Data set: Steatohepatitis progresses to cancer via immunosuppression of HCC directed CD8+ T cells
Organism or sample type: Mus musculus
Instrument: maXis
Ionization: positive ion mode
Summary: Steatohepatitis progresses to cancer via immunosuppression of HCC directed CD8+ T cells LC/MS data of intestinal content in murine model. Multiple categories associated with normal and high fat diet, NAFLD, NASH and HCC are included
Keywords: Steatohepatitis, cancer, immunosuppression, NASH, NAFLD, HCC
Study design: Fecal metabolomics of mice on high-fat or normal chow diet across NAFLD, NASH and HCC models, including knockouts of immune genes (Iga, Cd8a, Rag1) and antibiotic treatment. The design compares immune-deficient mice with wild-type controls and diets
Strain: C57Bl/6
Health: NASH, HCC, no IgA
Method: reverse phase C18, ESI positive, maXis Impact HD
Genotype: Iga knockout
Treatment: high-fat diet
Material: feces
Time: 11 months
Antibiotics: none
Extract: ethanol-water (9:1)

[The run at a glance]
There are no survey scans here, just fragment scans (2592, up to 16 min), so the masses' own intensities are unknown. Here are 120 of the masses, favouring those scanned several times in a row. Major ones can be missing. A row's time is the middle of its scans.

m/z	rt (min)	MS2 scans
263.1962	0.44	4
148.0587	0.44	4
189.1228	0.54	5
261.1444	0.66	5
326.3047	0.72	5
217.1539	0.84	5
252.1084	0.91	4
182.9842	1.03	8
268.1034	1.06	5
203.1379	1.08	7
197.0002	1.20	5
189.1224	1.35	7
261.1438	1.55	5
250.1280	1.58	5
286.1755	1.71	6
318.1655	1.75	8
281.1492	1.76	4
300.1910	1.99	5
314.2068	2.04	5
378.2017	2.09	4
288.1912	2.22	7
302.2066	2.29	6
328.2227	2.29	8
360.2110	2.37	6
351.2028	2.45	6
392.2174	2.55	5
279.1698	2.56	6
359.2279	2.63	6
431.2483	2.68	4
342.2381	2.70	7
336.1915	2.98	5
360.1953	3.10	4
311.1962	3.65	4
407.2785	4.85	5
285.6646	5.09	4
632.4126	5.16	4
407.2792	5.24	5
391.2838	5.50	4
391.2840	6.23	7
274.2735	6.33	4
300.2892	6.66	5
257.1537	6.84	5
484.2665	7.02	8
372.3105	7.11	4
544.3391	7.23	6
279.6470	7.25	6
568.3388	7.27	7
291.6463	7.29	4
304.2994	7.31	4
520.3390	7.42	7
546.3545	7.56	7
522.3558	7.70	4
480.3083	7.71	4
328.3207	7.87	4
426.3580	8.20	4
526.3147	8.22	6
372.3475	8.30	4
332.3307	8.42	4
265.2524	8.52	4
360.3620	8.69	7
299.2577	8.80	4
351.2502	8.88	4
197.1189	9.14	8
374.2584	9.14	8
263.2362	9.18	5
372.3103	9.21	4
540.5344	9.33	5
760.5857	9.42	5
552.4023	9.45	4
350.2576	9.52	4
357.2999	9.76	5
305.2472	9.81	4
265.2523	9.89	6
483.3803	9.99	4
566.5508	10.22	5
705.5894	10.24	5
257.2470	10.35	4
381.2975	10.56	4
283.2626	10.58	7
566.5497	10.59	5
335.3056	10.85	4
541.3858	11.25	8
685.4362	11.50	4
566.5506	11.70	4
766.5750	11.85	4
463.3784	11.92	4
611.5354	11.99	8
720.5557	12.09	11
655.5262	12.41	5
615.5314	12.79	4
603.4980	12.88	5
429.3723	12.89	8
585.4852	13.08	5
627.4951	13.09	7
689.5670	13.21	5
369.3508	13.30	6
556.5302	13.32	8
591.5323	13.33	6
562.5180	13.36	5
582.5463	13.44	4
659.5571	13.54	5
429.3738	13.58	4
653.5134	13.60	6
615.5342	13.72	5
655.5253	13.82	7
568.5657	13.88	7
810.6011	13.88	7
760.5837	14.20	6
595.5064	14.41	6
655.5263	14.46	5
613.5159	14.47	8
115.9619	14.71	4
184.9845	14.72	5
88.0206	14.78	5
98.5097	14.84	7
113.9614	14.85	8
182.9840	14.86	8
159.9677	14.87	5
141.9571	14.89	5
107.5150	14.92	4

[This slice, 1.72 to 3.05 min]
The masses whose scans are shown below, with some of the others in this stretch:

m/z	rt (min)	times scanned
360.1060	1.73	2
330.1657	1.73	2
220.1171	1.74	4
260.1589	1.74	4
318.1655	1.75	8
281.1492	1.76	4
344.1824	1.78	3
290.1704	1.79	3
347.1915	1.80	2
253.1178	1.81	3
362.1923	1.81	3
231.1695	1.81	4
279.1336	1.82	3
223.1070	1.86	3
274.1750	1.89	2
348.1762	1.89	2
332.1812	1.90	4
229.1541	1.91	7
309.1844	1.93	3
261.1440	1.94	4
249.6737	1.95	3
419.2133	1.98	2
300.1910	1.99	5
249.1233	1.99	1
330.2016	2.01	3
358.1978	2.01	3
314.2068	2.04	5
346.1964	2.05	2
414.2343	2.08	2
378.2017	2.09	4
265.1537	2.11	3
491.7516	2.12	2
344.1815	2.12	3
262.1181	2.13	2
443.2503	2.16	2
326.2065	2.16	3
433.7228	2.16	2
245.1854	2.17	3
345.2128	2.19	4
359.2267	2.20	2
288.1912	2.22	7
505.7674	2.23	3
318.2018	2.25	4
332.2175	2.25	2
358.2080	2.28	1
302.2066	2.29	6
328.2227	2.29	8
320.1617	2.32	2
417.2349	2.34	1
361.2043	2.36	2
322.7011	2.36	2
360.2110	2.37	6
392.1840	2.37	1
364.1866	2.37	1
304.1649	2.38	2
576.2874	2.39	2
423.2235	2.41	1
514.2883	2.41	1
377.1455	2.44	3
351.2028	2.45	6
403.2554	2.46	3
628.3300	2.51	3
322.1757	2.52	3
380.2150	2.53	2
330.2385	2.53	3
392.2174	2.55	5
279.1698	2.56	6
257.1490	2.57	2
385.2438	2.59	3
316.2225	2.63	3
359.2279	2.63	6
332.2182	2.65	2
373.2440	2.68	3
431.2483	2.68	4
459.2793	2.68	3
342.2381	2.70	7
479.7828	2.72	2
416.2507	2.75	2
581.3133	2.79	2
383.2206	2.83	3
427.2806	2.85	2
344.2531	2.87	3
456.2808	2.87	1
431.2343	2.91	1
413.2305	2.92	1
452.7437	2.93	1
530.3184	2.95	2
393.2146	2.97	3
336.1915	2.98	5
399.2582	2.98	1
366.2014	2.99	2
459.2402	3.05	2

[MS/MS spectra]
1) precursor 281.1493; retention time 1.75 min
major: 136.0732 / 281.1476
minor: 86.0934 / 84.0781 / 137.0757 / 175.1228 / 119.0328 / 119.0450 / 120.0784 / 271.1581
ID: Composition C14H21N2O4+; not identified further. This scan alone may not settle the call.

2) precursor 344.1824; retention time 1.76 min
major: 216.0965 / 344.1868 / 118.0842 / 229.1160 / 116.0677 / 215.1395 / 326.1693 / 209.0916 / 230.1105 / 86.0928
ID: Losses from the precursor: H2O to 326.1693, C5H7NO3 to 215.1395. No formula scored well. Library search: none.

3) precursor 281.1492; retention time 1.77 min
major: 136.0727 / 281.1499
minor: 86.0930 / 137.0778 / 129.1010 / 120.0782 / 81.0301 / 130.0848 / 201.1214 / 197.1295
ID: [M+H]+ of C14H20N2O4; probably Tyrosyl-Valine, CC(C)C(NC(=O)C(N)Cc1ccc(O)cc1)C(=O)O or a near isomer. Likely class: Carboxylic acids and derivatives.
Assigned peaks:
129.1010 C6H13N2O+
130.0848 C6H12NO2+
201.1214 C9H17N2O3+
281.1499 precursor

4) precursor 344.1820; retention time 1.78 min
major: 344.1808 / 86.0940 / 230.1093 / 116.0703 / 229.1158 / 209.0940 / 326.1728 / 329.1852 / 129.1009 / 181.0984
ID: Composition C15H26N3O6+; not identified further. This scan alone may not settle the call.

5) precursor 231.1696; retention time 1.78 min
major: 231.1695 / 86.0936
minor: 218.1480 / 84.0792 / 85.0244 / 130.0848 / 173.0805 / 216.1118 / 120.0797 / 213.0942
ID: Composition C11H23N2O3+; not identified further. This scan alone may not settle the call.

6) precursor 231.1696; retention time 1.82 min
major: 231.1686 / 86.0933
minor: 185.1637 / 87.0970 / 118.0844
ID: Composition C11H23N2O3+; not identified further. This scan alone may not settle the call.

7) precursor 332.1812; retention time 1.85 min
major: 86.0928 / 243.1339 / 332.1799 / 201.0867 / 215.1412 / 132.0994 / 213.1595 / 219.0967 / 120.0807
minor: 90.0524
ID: C14H26N3O6+; most likely C14H25N3O6 as [M+H]+. No structure assigned.
Assigned peaks:
120.0807 C8H10N+
201.0867 C8H13N2O4+
213.1595 C11H21N2O2+
215.1412 C13H17N3+•
219.0967 C8H15N2O5+
243.1339 C11H19N2O4+
332.1799 precursor

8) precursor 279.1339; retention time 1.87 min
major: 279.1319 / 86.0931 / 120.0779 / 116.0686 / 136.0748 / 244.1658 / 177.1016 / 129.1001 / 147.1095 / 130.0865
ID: Composition C14H19N2O4+; not identified further. This scan alone may not settle the call.

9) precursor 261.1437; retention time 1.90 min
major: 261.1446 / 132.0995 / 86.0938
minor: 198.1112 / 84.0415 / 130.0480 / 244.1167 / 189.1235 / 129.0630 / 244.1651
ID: Composition C11H21N2O5+; not identified further. This scan alone may not settle the call.

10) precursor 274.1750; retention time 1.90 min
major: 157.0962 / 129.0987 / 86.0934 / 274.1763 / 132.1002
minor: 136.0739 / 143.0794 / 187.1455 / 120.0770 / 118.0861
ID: Tentative composition C12H24N3O4+. This scan alone may not settle the call.

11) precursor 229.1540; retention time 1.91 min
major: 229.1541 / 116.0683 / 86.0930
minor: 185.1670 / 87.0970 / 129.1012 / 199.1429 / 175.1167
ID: Composition C11H21N2O3+; not identified further. This scan alone may not settle the call. Some main peaks are unassigned, so the spectrum may be mixed.

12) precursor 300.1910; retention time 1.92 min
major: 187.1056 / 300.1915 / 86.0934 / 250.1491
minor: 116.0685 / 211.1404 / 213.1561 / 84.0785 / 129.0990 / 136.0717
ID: Composition C14H26N3O4+; not identified further. This scan alone may not settle the call.

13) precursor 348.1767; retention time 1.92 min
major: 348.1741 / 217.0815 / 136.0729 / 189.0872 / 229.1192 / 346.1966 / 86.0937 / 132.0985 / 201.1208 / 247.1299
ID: Composition C14H26N3O7+; not identified further. This scan alone may not settle the call.

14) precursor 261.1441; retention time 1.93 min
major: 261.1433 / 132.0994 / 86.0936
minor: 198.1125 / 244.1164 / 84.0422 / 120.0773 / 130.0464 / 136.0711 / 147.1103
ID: Composition C11H21N2O5+; not identified further. This scan alone may not settle the call.

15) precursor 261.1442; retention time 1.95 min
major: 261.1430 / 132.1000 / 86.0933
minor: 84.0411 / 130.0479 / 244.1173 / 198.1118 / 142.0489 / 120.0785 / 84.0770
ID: Composition C11H21N2O5+; not identified further. This scan alone may not settle the call.

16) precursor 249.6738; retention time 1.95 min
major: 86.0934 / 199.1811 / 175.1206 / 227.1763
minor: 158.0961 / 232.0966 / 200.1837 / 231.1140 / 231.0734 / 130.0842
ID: No formula scored well. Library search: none.

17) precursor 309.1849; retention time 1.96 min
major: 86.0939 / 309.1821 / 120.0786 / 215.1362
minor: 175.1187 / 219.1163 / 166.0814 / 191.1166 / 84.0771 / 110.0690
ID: No formula scored well. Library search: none.

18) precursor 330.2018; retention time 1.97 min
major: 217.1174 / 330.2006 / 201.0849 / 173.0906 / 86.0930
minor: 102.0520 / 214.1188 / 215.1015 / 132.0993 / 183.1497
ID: C15H28N3O5+; most likely C15H27N3O5 as [M+H]+. No structure assigned. This scan alone may not settle the call.
Assigned peaks:
173.0906 C7H13N2O3+
201.0849 C8H13N2O4+
215.1015 C9H15N2O4+
217.1174 C9H17N2O4+
330.2006 precursor
Structure candidates for C15H27N3O5 [M+H]+, most likely first:
Thr-Ile-Pro, CCC(C)C(NC(=O)C(N)C(C)O)C(=O)N1CCCC1C(=O)O 6%
Thr-Leu-Pro, CC(C)CC(NC(=O)C(N)C(C)O)C(=O)N1CCCC1C(=O)O 4%
Ile-Thr-Pro, CCC(C)C(N)C(=O)NC(C(=O)N1CCCC1C(=O)O)C(C)O 4%
Leu-Thr-Pro, CC(C)CC(N)C(=O)NC(C(=O)N1CCCC1C(=O)O)C(C)O 3%
not listed 83%

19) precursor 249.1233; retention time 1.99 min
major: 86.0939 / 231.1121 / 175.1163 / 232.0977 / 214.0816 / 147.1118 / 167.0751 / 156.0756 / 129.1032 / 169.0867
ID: Tentative composition C13H17N2O3+. Some main peaks are unassigned, so the spectrum may be mixed.

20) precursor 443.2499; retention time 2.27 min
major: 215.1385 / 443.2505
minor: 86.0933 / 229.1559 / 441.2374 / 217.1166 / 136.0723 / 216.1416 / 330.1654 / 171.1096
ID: Tentative composition C20H35N4O7+.
Assigned peaks:
215.1385 C10H19N2O3+
217.1166 C9H17N2O4+
229.1559 C14H19N3+•
443.2505 precursor

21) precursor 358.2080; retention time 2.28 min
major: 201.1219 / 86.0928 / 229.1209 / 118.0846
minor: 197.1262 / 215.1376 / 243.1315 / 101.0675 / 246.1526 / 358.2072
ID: Fragments with one fitting formula: 118.0846 C5H12NO2+. No formula scored well. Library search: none.

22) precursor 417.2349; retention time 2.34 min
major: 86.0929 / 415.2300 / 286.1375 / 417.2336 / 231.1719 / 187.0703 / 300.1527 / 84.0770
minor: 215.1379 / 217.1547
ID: Tentative composition C18H33N4O7+. This scan alone may not settle the call.

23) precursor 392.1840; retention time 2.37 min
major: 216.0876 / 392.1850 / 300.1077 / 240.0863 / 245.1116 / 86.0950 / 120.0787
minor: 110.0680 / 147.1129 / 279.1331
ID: Fragments with one fitting formula: 86.0950 C5H12N+. Possible markers: 86.0950 (leucine or isoleucine immonium). No formula scored well. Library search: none.

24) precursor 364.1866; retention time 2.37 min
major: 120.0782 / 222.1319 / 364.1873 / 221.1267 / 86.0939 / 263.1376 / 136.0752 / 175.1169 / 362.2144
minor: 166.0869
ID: Fragments with one fitting formula: 136.0752 C8H10NO+. Possible markers: 136.0752 (tyrosine immonium). No formula scored well. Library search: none.

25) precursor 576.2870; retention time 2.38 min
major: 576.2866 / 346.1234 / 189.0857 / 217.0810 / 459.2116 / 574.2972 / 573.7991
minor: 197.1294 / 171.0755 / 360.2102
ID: Fragments with one fitting formula: 171.0755 C7H11N2O3+. No formula scored well. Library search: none.

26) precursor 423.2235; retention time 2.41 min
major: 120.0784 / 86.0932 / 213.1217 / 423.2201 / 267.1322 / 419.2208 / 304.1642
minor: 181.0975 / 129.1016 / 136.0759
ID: Composition C20H31N4O6+; not identified further. This scan alone may not settle the call.

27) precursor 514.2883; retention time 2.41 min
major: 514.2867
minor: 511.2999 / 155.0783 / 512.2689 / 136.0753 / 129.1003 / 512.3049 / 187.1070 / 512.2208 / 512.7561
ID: Tentative composition C23H40N5O8+. This scan alone may not settle the call.
Assigned peaks:
136.0753 C8H10NO+
155.0783 C5H9N5O+•
187.1070 C8H15N2O3+
514.2867 precursor

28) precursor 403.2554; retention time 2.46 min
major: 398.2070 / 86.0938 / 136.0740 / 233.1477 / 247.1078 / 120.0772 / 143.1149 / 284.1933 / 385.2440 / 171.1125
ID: Tentative composition C18H35N4O6+. This ion alone may not settle the call.

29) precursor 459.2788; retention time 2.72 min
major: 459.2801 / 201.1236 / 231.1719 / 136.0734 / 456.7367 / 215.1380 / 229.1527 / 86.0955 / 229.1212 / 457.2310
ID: Fragments with one fitting formula: 86.0955 C5H12N+. Possible markers: 86.0955 (leucine or isoleucine immonium). No formula scored well. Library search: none.

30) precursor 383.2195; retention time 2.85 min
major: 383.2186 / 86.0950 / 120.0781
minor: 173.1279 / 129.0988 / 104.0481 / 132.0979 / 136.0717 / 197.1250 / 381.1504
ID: Fragments with one fitting formula: 104.0481 C7H6N+, 86.0950 C5H12N+. Possible markers: 86.0950 (leucine or isoleucine immonium). No formula scored well. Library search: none.

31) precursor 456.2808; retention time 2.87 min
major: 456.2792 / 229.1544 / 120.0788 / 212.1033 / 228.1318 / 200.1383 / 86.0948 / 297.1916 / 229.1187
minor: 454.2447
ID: C21H38N5O6+; most likely C21H37N5O6 as [M+H]+. No structure assigned. This scan alone may not settle the call.
Assigned peaks:
200.1383 C9H18N3O2+
228.1318 C10H18N3O3+
229.1187 C13H15N3O+•
229.1544 C11H21N2O3+
456.2792 precursor

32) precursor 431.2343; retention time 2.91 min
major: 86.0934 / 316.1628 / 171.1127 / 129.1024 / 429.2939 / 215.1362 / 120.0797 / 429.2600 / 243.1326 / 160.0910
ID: Fragments with one fitting formula: 129.1024 C6H13N2O+, 120.0797 C8H10N+. Possible markers: 120.0797 (phenylalanine immonium). No formula scored well. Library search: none.

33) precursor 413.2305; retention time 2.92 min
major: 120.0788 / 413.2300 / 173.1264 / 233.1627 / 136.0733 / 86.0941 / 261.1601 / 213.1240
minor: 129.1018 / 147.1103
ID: Fragments with one fitting formula: 129.1018 C6H13N2O+. No formula scored well. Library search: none.

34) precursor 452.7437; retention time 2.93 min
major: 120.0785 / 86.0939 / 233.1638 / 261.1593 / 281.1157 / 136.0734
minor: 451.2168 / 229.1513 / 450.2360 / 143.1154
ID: No formula scored well. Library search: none.

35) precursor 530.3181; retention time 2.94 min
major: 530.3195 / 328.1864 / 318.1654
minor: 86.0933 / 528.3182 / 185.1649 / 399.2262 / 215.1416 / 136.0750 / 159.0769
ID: Fragments with one fitting formula: 136.0750 C8H10NO+. Possible markers: 136.0750 (tyrosine immonium). No formula scored well. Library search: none.

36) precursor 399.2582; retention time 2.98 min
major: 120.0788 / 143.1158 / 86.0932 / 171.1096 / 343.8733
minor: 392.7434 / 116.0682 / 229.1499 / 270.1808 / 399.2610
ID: Composition C19H35N4O5+; not identified further. This scan alone may not settle the call.

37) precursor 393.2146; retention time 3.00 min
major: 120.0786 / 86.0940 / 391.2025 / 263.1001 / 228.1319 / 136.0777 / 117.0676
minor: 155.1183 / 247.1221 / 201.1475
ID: Tentative composition C19H29N4O5+. This scan alone may not settle the call.

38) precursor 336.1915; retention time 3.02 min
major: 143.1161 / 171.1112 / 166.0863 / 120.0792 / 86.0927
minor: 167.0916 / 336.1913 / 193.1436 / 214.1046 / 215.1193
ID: [M+H]+ of C17H25N3O4; a weak lead is Gly-Leu-Phe, CC(C)CC(NC(=O)CN)C(=O)NC(Cc1ccccc1)C(=O)O or something close to it. This scan alone may not settle the call.
Assigned peaks:
120.0792 C8H10N+
143.1161 C7H15N2O+
166.0863 C9H12NO2+
171.1112 C8H15N2O2+
336.1913 precursor

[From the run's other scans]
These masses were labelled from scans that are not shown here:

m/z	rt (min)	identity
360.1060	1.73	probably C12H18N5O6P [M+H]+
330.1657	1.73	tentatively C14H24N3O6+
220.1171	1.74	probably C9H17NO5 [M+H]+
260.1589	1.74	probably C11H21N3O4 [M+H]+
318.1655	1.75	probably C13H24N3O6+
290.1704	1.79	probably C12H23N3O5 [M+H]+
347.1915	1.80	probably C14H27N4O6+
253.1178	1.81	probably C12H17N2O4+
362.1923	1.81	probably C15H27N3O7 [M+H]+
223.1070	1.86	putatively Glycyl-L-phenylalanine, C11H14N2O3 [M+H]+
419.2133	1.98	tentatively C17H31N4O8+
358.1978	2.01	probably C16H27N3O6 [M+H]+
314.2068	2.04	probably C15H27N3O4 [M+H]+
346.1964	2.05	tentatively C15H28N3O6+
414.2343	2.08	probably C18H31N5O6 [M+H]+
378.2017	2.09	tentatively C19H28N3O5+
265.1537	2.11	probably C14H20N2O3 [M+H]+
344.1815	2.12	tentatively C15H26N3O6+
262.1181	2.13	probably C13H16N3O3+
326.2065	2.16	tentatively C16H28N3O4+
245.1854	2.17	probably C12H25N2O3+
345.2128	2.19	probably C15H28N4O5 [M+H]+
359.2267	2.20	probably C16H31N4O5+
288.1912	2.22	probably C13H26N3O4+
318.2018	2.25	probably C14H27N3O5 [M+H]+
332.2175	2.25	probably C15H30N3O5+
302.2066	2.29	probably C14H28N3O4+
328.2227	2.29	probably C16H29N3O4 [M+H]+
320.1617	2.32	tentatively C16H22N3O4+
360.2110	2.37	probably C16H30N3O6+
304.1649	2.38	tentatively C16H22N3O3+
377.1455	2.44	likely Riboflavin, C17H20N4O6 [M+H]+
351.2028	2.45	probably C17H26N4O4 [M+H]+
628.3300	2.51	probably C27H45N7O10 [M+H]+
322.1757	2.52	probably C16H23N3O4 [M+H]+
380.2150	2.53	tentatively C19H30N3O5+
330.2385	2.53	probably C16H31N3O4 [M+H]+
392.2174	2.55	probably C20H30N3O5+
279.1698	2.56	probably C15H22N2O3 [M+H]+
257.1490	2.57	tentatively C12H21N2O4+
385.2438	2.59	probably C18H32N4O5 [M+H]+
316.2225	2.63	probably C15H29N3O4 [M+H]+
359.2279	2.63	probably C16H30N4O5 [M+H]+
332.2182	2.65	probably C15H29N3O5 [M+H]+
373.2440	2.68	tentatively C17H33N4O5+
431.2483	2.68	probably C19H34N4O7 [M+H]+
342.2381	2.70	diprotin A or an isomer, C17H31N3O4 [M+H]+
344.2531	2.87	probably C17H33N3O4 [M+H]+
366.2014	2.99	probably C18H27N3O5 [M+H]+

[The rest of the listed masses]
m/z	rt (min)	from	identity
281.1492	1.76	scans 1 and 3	likely Tyrosyl-Valine or an isomer, C14H20N2O4 [M+H]+
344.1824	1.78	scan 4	probably C15H26N3O6+
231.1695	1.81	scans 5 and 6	probably C11H23N2O3+
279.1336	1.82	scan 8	probably C14H19N2O4+
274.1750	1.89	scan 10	tentatively C12H24N3O4+
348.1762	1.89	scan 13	probably C14H26N3O7+
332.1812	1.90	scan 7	probably C14H25N3O6 [M+H]+
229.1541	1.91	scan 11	probably C11H21N2O3+ (the spectrum may be mixed)
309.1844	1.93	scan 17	unknown
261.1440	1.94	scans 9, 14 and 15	probably C11H21N2O5+
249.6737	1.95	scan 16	unknown
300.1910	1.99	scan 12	probably C14H26N3O4+
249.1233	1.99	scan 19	tentatively C13H17N2O3+ (the spectrum may be mixed)
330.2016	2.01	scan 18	probably C15H27N3O5 [M+H]+
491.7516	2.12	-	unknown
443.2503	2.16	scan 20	tentatively C20H35N4O7+
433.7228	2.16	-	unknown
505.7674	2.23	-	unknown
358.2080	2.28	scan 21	unknown
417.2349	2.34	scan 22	tentatively C18H33N4O7+
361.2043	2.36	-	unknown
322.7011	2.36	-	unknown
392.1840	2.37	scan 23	unknown
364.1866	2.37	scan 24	unknown
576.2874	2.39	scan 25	unknown
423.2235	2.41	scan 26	probably C20H31N4O6+
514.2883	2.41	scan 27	tentatively C23H40N5O8+
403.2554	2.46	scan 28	tentatively C18H35N4O6+
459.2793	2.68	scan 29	unknown
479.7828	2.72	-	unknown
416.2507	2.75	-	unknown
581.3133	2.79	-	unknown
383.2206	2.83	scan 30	unknown
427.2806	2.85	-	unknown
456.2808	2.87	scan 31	probably C21H37N5O6 [M+H]+
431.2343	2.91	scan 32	unknown
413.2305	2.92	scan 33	unknown
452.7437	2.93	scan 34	unknown
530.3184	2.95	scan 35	unknown
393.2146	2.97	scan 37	tentatively C19H29N4O5+
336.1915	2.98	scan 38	tentatively Gly-Leu-Phe or an isomer, C17H25N3O4 [M+H]+
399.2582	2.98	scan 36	probably C19H35N4O5+
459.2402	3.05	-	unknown